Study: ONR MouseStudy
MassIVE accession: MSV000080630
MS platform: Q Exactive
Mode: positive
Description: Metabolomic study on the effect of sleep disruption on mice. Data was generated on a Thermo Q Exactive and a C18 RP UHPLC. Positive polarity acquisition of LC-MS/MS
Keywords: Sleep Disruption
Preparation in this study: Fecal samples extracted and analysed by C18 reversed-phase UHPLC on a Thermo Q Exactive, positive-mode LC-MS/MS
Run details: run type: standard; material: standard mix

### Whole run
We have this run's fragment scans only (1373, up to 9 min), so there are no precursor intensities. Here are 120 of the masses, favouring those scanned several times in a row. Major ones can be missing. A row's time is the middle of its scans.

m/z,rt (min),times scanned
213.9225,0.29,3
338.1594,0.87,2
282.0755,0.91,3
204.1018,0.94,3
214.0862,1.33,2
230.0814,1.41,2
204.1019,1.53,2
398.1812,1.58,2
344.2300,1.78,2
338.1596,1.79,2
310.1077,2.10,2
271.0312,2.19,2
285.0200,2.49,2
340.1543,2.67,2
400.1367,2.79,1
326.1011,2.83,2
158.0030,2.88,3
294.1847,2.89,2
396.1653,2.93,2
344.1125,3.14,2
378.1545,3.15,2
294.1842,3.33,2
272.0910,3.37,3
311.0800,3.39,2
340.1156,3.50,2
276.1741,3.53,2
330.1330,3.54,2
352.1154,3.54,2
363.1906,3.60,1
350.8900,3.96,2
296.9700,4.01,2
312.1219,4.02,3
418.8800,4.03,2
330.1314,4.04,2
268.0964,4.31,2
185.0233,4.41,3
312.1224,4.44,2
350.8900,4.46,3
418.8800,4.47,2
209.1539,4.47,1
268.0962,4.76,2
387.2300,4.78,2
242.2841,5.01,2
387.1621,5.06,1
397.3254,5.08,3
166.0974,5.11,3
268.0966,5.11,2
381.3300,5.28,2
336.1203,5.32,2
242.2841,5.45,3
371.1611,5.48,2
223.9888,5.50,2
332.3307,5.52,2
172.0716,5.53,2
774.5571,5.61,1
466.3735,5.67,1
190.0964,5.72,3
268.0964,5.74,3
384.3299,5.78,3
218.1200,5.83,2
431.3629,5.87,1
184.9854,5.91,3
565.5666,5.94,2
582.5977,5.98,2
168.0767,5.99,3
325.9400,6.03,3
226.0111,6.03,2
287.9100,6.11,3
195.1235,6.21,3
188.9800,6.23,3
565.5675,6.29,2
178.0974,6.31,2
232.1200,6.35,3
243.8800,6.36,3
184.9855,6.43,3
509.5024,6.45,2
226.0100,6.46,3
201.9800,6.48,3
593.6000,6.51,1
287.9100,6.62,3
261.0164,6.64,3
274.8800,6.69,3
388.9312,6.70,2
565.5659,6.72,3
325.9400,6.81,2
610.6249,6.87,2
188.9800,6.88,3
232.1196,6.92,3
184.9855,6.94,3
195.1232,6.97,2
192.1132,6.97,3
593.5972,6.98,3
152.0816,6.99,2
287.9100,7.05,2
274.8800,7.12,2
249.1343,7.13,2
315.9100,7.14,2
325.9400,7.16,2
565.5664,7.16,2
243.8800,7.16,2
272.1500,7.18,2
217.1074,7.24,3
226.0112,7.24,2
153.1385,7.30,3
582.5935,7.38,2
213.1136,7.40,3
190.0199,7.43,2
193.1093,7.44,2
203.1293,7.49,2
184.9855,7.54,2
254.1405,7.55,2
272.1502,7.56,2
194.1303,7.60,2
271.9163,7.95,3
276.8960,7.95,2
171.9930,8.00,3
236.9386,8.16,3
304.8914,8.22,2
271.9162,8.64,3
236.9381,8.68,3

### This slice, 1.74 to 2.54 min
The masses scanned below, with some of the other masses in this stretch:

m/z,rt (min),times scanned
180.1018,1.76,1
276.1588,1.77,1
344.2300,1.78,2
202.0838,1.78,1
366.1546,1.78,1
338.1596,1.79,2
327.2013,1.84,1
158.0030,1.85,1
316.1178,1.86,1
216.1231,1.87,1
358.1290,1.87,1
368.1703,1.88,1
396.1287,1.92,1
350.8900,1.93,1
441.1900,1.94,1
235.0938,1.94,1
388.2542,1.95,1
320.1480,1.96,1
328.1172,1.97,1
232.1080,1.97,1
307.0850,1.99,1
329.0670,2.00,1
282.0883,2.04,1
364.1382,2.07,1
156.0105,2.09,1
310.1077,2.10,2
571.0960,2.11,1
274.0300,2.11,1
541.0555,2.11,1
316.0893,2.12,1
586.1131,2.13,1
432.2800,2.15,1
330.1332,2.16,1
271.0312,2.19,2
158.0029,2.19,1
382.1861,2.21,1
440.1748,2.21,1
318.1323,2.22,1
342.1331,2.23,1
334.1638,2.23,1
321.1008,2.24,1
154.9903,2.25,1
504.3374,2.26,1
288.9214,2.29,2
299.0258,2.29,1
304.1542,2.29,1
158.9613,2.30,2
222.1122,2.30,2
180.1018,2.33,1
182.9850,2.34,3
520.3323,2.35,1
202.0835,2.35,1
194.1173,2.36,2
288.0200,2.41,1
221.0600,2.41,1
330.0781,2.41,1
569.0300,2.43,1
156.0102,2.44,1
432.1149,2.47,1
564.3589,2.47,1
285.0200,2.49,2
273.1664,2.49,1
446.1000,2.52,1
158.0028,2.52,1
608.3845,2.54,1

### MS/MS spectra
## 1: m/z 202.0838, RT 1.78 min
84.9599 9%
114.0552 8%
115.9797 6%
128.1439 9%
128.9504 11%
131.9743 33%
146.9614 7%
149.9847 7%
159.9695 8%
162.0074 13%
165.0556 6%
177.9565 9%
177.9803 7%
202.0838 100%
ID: Ion formula C10H13NNaO2+; adduct and structure open. This ion alone may not settle the call.

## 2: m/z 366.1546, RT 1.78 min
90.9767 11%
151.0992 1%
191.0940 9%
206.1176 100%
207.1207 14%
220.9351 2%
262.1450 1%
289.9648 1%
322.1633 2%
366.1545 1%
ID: Best ion formula, uncertain: C18H24NO7+. Estimated probability 0.59.
Assigned peaks: m/z 206.1176 C12H16NO2+; m/z 366.1545 precursor

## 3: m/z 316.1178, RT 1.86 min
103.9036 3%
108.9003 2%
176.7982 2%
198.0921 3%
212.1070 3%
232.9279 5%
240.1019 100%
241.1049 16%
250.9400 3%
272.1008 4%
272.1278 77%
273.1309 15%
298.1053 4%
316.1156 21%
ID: Best ion formula, uncertain: C17H18NO5+. Estimated probability 0.52.
Assigned peaks: m/z 240.1019 C15H14NO2+ (loss of C2H4O3); m/z 272.1278 C16H18NO3+ (loss of CO2); m/z 316.1156 precursor

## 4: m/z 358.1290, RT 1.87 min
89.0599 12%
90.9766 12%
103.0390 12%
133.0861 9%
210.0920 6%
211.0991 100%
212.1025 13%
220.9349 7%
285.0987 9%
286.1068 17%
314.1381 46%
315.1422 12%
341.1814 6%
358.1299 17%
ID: Formula candidates: C19H20NO6+, score 0.51. The first would be C19H19NO6 as [M+H]+. Under C19H20NO6+: fragments: 314.1381 C18H20NO4+, 286.1068 C16H16NO4+, 210.0920 C14H12NO+, 133.0861 C6H13O3+, 103.0390 C4H7O3+, 89.0599 C4H9O2+. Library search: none.

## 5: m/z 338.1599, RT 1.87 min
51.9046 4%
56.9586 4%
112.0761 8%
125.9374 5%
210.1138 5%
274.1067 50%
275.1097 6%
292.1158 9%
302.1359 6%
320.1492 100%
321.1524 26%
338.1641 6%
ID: Likely formula C17H23NO6 ([M+H]+, ion C17H24NO6+). Estimated probability 0.77.
Assigned peaks: m/z 112.0761 C6H10NO+; m/z 210.1138 C11H16NO3+; m/z 274.1067 C15H16NO4+; m/z 320.1492 C17H22NO5+ (loss of H2O)

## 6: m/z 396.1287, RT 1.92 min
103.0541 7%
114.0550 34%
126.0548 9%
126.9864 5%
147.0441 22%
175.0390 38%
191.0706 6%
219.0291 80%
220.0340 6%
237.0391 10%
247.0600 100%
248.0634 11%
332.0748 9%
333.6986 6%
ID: Formula candidates: C18H22NO9+, score 0.85. Under C18H22NO9+: fragments: 332.0748 C16H14NO7+, 247.0600 C13H11O5+, 237.0391 C11H9O6+, 219.0291 C11H7O5+, 191.0706 C11H11O3+, 175.0390 C10H7O3+, 147.0441 C9H7O2+, 103.0541 C8H7+. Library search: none.

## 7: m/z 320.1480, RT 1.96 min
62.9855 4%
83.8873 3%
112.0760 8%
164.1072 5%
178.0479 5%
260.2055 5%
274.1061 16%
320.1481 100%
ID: Best ion formula, uncertain: C17H22NO5+. Estimated probability 0.83.
Chance of each structure for C17H21NO5 [M+H]+: 8% CCOC(=O)C1=C(C)NC(C)=C(C(=O)OCC)C1c1ccco1; 6% CCOC(=O)C1CCCN(C(=O)C2COc3ccccc3O2)C1; 86% not listed
Assigned peaks: m/z 112.0760 C6H10NO+; m/z 164.1072 C10H14NO+; m/z 274.1061 C15H16NO4+ (loss of C2H6O); m/z 320.1481 precursor

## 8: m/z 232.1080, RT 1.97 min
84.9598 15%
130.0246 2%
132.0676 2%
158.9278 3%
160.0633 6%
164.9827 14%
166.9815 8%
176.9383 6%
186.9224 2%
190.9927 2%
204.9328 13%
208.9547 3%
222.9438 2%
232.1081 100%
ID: Reads as inorganic or metal-containing ion. A better scan would help confirm this. Estimated probability 0.78.

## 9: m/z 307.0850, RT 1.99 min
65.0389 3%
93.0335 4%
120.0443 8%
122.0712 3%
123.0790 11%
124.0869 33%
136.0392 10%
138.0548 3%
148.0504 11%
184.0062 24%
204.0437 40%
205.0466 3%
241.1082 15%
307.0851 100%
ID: Likely Cc1cc(C)nc(NS(=O)(=O)c2ccc(NC=O)cc2)n1 (C13H14N4O3S, [M+H]+). Estimated probability 0.73. Class: Benzene and substituted derivatives.
Chance of each structure for C13H14N4O3S [M+H]+: 73% Cc1cc(C)nc(NS(=O)(=O)c2ccc(NC=O)cc2)n1; 27% not listed
Assigned peaks: m/z 65.0389 C5H5+; m/z 93.0335 C6H5O+; m/z 120.0443 C7H6NO+ (*c1ccc(NC=O)cc1); m/z 122.0712 C6H8N3+ (*Nc1nc(C)cc(C)n1); m/z 123.0790 C6H9N3+•; m/z 124.0869 C6H10N3+ (*Nc1nc(C)cc(C)n1); m/z 136.0392 C7H6NO2+; m/z 138.0548 C7H8NO2+; m/z 148.0504 C7H6N3O+; m/z 184.0062 C7H6NO3S+ (*S(=O)(=O)c1ccc(NC=O)cc1); m/z 204.0437 C6H10N3O3S+; m/z 241.1082 C13H13N4O+ (loss of H2O2S); m/z 307.0851 precursor

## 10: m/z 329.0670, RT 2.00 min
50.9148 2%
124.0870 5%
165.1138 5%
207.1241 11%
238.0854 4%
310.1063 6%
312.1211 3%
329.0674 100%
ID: Elutes with scan 9, and together they fit one molecule, C13H14N4O3S, as [M+H]+ there and [M+Na]+ here. So this ion is probably C13H14N4NaO3S+.

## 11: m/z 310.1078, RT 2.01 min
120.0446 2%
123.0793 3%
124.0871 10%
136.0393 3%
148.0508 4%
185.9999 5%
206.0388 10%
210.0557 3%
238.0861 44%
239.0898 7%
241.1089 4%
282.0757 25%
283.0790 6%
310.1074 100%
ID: Best ion formula, uncertain: C18H16NO4+. Estimated probability 0.67.
Assigned peaks: m/z 120.0446 C7H6NO+; m/z 136.0393 C7H6NO2+; m/z 210.0557 C13H8NO2+; m/z 238.0861 C15H12NO2+ (loss of C3H4O2); m/z 282.0757 C16H12NO4+ (loss of C2H4); m/z 310.1074 precursor

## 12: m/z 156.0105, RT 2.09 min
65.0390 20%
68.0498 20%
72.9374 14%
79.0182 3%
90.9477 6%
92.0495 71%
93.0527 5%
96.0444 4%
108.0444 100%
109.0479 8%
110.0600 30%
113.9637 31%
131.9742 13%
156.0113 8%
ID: Likely formula C6H5NO2S ([M+H]+, ion C6H6NO2S+). Estimated probability 0.85.
Assigned peaks: m/z 65.0390 C5H5+ (loss of CHNO2S); m/z 68.0498 C4H6N+ (loss of C2O2S); m/z 92.0495 C6H6N+ (loss of O2S); m/z 108.0444 C6H6NO+ (loss of OS); m/z 113.9637 C3NO2S+ (loss of C3H6); m/z 156.0113 precursor

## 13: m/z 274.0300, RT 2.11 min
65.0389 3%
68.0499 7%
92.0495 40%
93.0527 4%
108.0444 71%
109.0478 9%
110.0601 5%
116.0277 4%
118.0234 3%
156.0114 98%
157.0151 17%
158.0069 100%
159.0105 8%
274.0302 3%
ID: Fragments with one fitting formula: 92.0495 C6H6N+, 68.0499 C4H6N+. No confident formula. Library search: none.

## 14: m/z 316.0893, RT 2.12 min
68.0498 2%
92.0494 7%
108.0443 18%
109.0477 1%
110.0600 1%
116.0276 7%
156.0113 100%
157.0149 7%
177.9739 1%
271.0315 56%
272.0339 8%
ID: Losses from the precursor: C2H7N to 271.0315. Fragments with one fitting formula: 92.0494 C6H6N+. Formula candidates: C13H13F3N3O3+, score 0.20. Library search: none.

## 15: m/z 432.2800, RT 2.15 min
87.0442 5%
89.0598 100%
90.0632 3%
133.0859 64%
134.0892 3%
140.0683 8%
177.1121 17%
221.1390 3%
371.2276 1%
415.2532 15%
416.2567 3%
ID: Likely Nonaethylene glycol, OCCOCCOCCOCCOCCOCCOCCOCCOCCO (C18H38O10, [M+NH4]+). Estimated probability 0.88. Class: Organooxygen compounds.
Chance of each structure for C18H38O10 [M+NH4]+: 88% Nonaethylene glycol, OCCOCCOCCOCCOCCOCCOCCOCCOCCO; 12% not listed
Assigned peaks: m/z 87.0442 C4H7O2+; m/z 89.0598 C4H9O2+ (*CCOCCO); m/z 133.0859 C6H13O3+ (*CCOCCOCCO); m/z 177.1121 C8H17O4+ (*CCOCCOCCOCCO); m/z 415.2532 C18H39O10+ (loss of NH3)

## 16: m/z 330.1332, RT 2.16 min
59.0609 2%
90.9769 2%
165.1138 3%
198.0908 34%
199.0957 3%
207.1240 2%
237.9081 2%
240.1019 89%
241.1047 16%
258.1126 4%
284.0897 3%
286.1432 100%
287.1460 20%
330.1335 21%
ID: Likely formula C18H19NO5 ([M+H]+, ion C18H20NO5+). Estimated probability 0.73.
Assigned peaks: m/z 198.0908 C13H12NO+; m/z 240.1019 C15H14NO2+ (loss of C3H6O3); m/z 286.1432 C17H20NO3+ (loss of CO2); m/z 330.1335 precursor

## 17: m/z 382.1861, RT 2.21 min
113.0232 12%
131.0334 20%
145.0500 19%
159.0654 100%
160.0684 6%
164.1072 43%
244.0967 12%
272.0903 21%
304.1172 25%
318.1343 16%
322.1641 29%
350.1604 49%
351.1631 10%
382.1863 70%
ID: Losses from the precursor: CH4O to 350.1604, C2H4O2 to 322.1641. Fragments with one fitting formula: 113.0232 C5H5O3+. No confident formula. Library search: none.

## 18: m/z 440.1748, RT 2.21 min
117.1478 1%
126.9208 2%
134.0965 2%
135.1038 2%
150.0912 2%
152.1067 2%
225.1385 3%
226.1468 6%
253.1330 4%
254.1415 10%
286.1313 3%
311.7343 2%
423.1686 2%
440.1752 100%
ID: Fragments with one fitting formula: 134.0965 C9H12N+. No confident formula. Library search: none.

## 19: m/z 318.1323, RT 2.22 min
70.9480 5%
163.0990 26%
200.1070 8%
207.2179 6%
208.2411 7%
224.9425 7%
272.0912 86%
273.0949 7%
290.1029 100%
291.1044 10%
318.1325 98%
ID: Likely formula C17H19NO5 ([M+H]+, ion C17H20NO5+). Estimated probability 0.87.
Assigned peaks: m/z 163.0990 C10H13NO+•; m/z 200.1070 C13H14NO+; m/z 272.0912 C15H14NO4+ (loss of C2H6O); m/z 290.1029 C15H16NO5+ (loss of C2H4); m/z 318.1325 precursor

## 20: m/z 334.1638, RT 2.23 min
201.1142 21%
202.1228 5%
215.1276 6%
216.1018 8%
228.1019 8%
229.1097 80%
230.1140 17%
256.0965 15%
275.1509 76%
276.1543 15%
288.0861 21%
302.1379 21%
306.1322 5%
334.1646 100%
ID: Best ion formula, uncertain: C18H24NO5+. Estimated probability 0.70.
Assigned peaks: m/z 201.1142 C13H15NO+•; m/z 202.1228 C13H16NO+; m/z 215.1276 C11H19O4+; m/z 216.1018 C13H14NO2+; m/z 228.1019 C14H14NO2+; m/z 229.1097 C14H15NO2+•; m/z 256.0965 C15H14NO3+; m/z 275.1509 C16H21NO3+•; m/z 302.1379 C17H20NO4+ (loss of CH4O); m/z 306.1322 C16H20NO5+ (loss of C2H4); m/z 334.1646 precursor

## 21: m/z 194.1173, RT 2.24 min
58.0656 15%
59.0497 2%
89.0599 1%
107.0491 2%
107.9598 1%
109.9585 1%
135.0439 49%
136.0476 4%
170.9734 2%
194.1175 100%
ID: Likely formula C11H16NO2 ([M]+, ion C11H16NO2+). Estimated probability 0.87.
Chance of each structure for C11H16NO2 [M]+: 57% (4-carboxyphenyl)methyl-trimethylazanium, C[N+](C)(C)Cc1ccc(C(=O)O)cc1; 6% (3-carboxyphenyl)methyl-trimethylazanium, C[N+](C)(C)Cc1cccc(C(=O)O)c1; 37% not listed
Assigned peaks: m/z 58.0656 C3H8N+; m/z 107.0491 C7H7O+ (loss of C4H9NO); m/z 135.0439 C8H7O2+ (loss of C3H9N); m/z 194.1175 precursor

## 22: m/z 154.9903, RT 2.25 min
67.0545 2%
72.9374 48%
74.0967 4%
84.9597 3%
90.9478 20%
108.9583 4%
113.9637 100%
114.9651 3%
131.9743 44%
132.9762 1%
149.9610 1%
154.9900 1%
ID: Reads as inorganic or metal-containing ion. Estimated probability 0.80.

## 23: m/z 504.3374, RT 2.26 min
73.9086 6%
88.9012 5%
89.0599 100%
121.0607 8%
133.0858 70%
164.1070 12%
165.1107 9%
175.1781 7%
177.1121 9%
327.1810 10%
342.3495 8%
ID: Tentatively CCOCCOCCOCCOCCOCCOCCOCCOCCOCCOCCO (C22H46O11, [M+NH4]+). Estimated probability 0.60. Class: Organooxygen compounds.
Chance of each structure for C22H46O11 [M+NH4]+: 60% CCOCCOCCOCCOCCOCCOCCOCCOCCOCCOCCO; 3% OCCOCCOCCOCCOCCCCOCCOCCOCCOCCOCCO; 37% not listed
Assigned peaks: m/z 89.0599 C4H9O2+; m/z 133.0858 C6H13O3+; m/z 164.1070 C10H14NO+; m/z 177.1121 C8H17O4+

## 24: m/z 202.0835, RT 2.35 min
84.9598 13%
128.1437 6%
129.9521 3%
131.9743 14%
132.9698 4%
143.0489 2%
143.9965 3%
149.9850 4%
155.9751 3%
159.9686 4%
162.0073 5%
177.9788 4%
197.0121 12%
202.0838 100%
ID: Ion formula C10H13NNaO2+; adduct and structure open. This ion alone may not settle the call.

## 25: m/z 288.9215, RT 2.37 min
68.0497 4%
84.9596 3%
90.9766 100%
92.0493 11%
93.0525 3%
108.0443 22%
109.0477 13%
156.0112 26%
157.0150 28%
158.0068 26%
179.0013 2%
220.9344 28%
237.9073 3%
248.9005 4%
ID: Reads as inorganic or metal-containing ion. A better scan would help confirm this. Estimated probability 0.76.

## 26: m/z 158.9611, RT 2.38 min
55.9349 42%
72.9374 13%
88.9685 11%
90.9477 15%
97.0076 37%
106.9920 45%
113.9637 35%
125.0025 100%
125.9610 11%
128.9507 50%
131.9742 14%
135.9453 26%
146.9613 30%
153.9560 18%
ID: Reads as inorganic or metal-containing ion. Estimated probability 0.80.

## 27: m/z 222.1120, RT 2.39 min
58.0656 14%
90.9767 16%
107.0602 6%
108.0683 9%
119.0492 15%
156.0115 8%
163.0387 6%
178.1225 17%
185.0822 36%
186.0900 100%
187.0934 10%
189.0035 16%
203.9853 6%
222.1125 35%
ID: Ion formula C12H16NO3+; adduct and structure open. A better scan would help confirm this.

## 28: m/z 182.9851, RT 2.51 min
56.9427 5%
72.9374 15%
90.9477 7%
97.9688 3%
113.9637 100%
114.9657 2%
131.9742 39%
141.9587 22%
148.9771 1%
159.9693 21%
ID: Reads as inorganic or metal-containing ion. Estimated probability 0.80.

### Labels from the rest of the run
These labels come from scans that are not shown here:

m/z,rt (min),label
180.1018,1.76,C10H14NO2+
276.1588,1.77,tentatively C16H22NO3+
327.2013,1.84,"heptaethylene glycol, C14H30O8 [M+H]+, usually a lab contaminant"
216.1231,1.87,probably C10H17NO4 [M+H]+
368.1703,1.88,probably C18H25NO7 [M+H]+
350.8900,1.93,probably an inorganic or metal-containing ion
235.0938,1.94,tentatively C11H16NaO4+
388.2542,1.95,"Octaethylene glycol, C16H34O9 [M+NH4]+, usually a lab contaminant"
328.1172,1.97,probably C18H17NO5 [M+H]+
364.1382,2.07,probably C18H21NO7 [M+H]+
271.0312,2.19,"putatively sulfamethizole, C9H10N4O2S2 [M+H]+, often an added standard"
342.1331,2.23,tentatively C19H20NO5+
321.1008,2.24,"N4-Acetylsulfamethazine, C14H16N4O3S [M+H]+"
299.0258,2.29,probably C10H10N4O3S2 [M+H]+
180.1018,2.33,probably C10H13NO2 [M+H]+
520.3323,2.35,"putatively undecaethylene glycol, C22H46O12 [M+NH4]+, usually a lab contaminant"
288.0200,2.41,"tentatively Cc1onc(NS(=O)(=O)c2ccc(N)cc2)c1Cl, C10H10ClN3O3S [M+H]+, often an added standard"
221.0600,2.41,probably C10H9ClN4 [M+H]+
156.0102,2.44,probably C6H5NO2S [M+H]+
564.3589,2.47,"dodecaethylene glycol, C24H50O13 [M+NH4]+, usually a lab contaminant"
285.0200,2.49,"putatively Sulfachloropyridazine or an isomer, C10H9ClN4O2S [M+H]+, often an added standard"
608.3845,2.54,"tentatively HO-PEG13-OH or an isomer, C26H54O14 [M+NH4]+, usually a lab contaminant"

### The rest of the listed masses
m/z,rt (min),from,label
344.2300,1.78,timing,"probably [M+NH4]+ of the molecule that gives 327.2013 (heptaethylene glycol), usually a lab contaminant"
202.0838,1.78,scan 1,probably C10H13NNaO2+
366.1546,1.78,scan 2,tentatively C18H24NO7+
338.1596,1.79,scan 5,probably C17H23NO6 [M+H]+
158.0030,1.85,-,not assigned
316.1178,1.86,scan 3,tentatively C17H18NO5+
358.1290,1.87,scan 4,not assigned
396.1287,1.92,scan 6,not assigned
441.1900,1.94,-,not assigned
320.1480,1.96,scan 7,tentatively C17H22NO5+
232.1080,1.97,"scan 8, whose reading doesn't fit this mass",not assigned
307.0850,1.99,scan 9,"likely Cc1cc(C)nc(NS(=O)(=O)c2ccc(NC=O)cc2)n1, C13H14N4O3S [M+H]+"
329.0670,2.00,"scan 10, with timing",probably [M+Na]+ of the molecule that gives 307.0850 (likely Cc1cc(C)nc(NS(=O)(=O)c2ccc(NC=O)cc2)n1)
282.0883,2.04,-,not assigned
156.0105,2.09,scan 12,probably C6H5NO2S [M+H]+
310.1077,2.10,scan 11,tentatively C18H16NO4+
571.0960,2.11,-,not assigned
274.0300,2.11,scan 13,not assigned
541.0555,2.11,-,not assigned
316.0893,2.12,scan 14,not assigned
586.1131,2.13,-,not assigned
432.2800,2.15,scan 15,"likely Nonaethylene glycol, C18H38O10 [M+NH4]+, usually a lab contaminant"
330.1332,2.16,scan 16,probably C18H19NO5 [M+H]+
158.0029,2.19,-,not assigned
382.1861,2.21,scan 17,not assigned
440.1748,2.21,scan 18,not assigned
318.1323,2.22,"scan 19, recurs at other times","probably C17H19NO5 [M+H]+ (perhaps background, or a peak's tail)"
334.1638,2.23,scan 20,tentatively C18H24NO5+
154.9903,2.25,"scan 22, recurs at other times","probably an inorganic or metal-containing ion (perhaps background, or a peak's tail)"
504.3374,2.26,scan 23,"tentatively CCOCCOCCOCCOCCOCCOCCOCCOCCOCCOCCO, C22H46O11 [M+NH4]+, usually a lab contaminant"
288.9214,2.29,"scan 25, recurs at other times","probably an inorganic or metal-containing ion (perhaps background, or a peak's tail)"
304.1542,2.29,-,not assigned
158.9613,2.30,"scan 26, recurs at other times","probably an inorganic or metal-containing ion (perhaps background, or a peak's tail)"
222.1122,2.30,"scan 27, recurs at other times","probably C12H16NO3+ (perhaps background, or a peak's tail)"
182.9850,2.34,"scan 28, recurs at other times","probably an inorganic or metal-containing ion (perhaps background, or a peak's tail)"
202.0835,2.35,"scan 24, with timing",probably [M+Na]+ of the molecule that gives 180.1018 (C10H13NO2)
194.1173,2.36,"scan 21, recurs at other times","probably C11H16NO2 [M]+ (perhaps background, or a peak's tail)"
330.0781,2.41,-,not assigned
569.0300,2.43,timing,"probably [2M+H]+ of the molecule that gives 285.0200 (putatively Sulfachloropyridazine or an isomer), often an added standard"
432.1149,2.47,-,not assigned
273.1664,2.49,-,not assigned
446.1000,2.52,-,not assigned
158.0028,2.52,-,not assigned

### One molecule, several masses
- At 1.84 min, 2 masses probably come from one molecule, heptaethylene glycol (C14H30O8), usually a lab contaminant: 327.2013 [M+H]+ and 344.2300 [M+NH4]+.
- At 1.99 min, 2 masses probably come from one molecule, likely Cc1cc(C)nc(NS(=O)(=O)c2ccc(NC=O)cc2)n1 (C13H14N4O3S): 307.0850 [M+H]+ and 329.0670 [M+Na]+.
- At 2.33 min, 2 masses probably come from one molecule, C10H13NO2: 180.1018 [M+H]+ and 202.0835 [M+Na]+.
- At 2.49 min, 2 masses probably come from one molecule, putatively Sulfachloropyridazine or an isomer (C10H9ClN4O2S), often an added standard: 285.0200 [M+H]+ and 569.0300 [2M+H]+.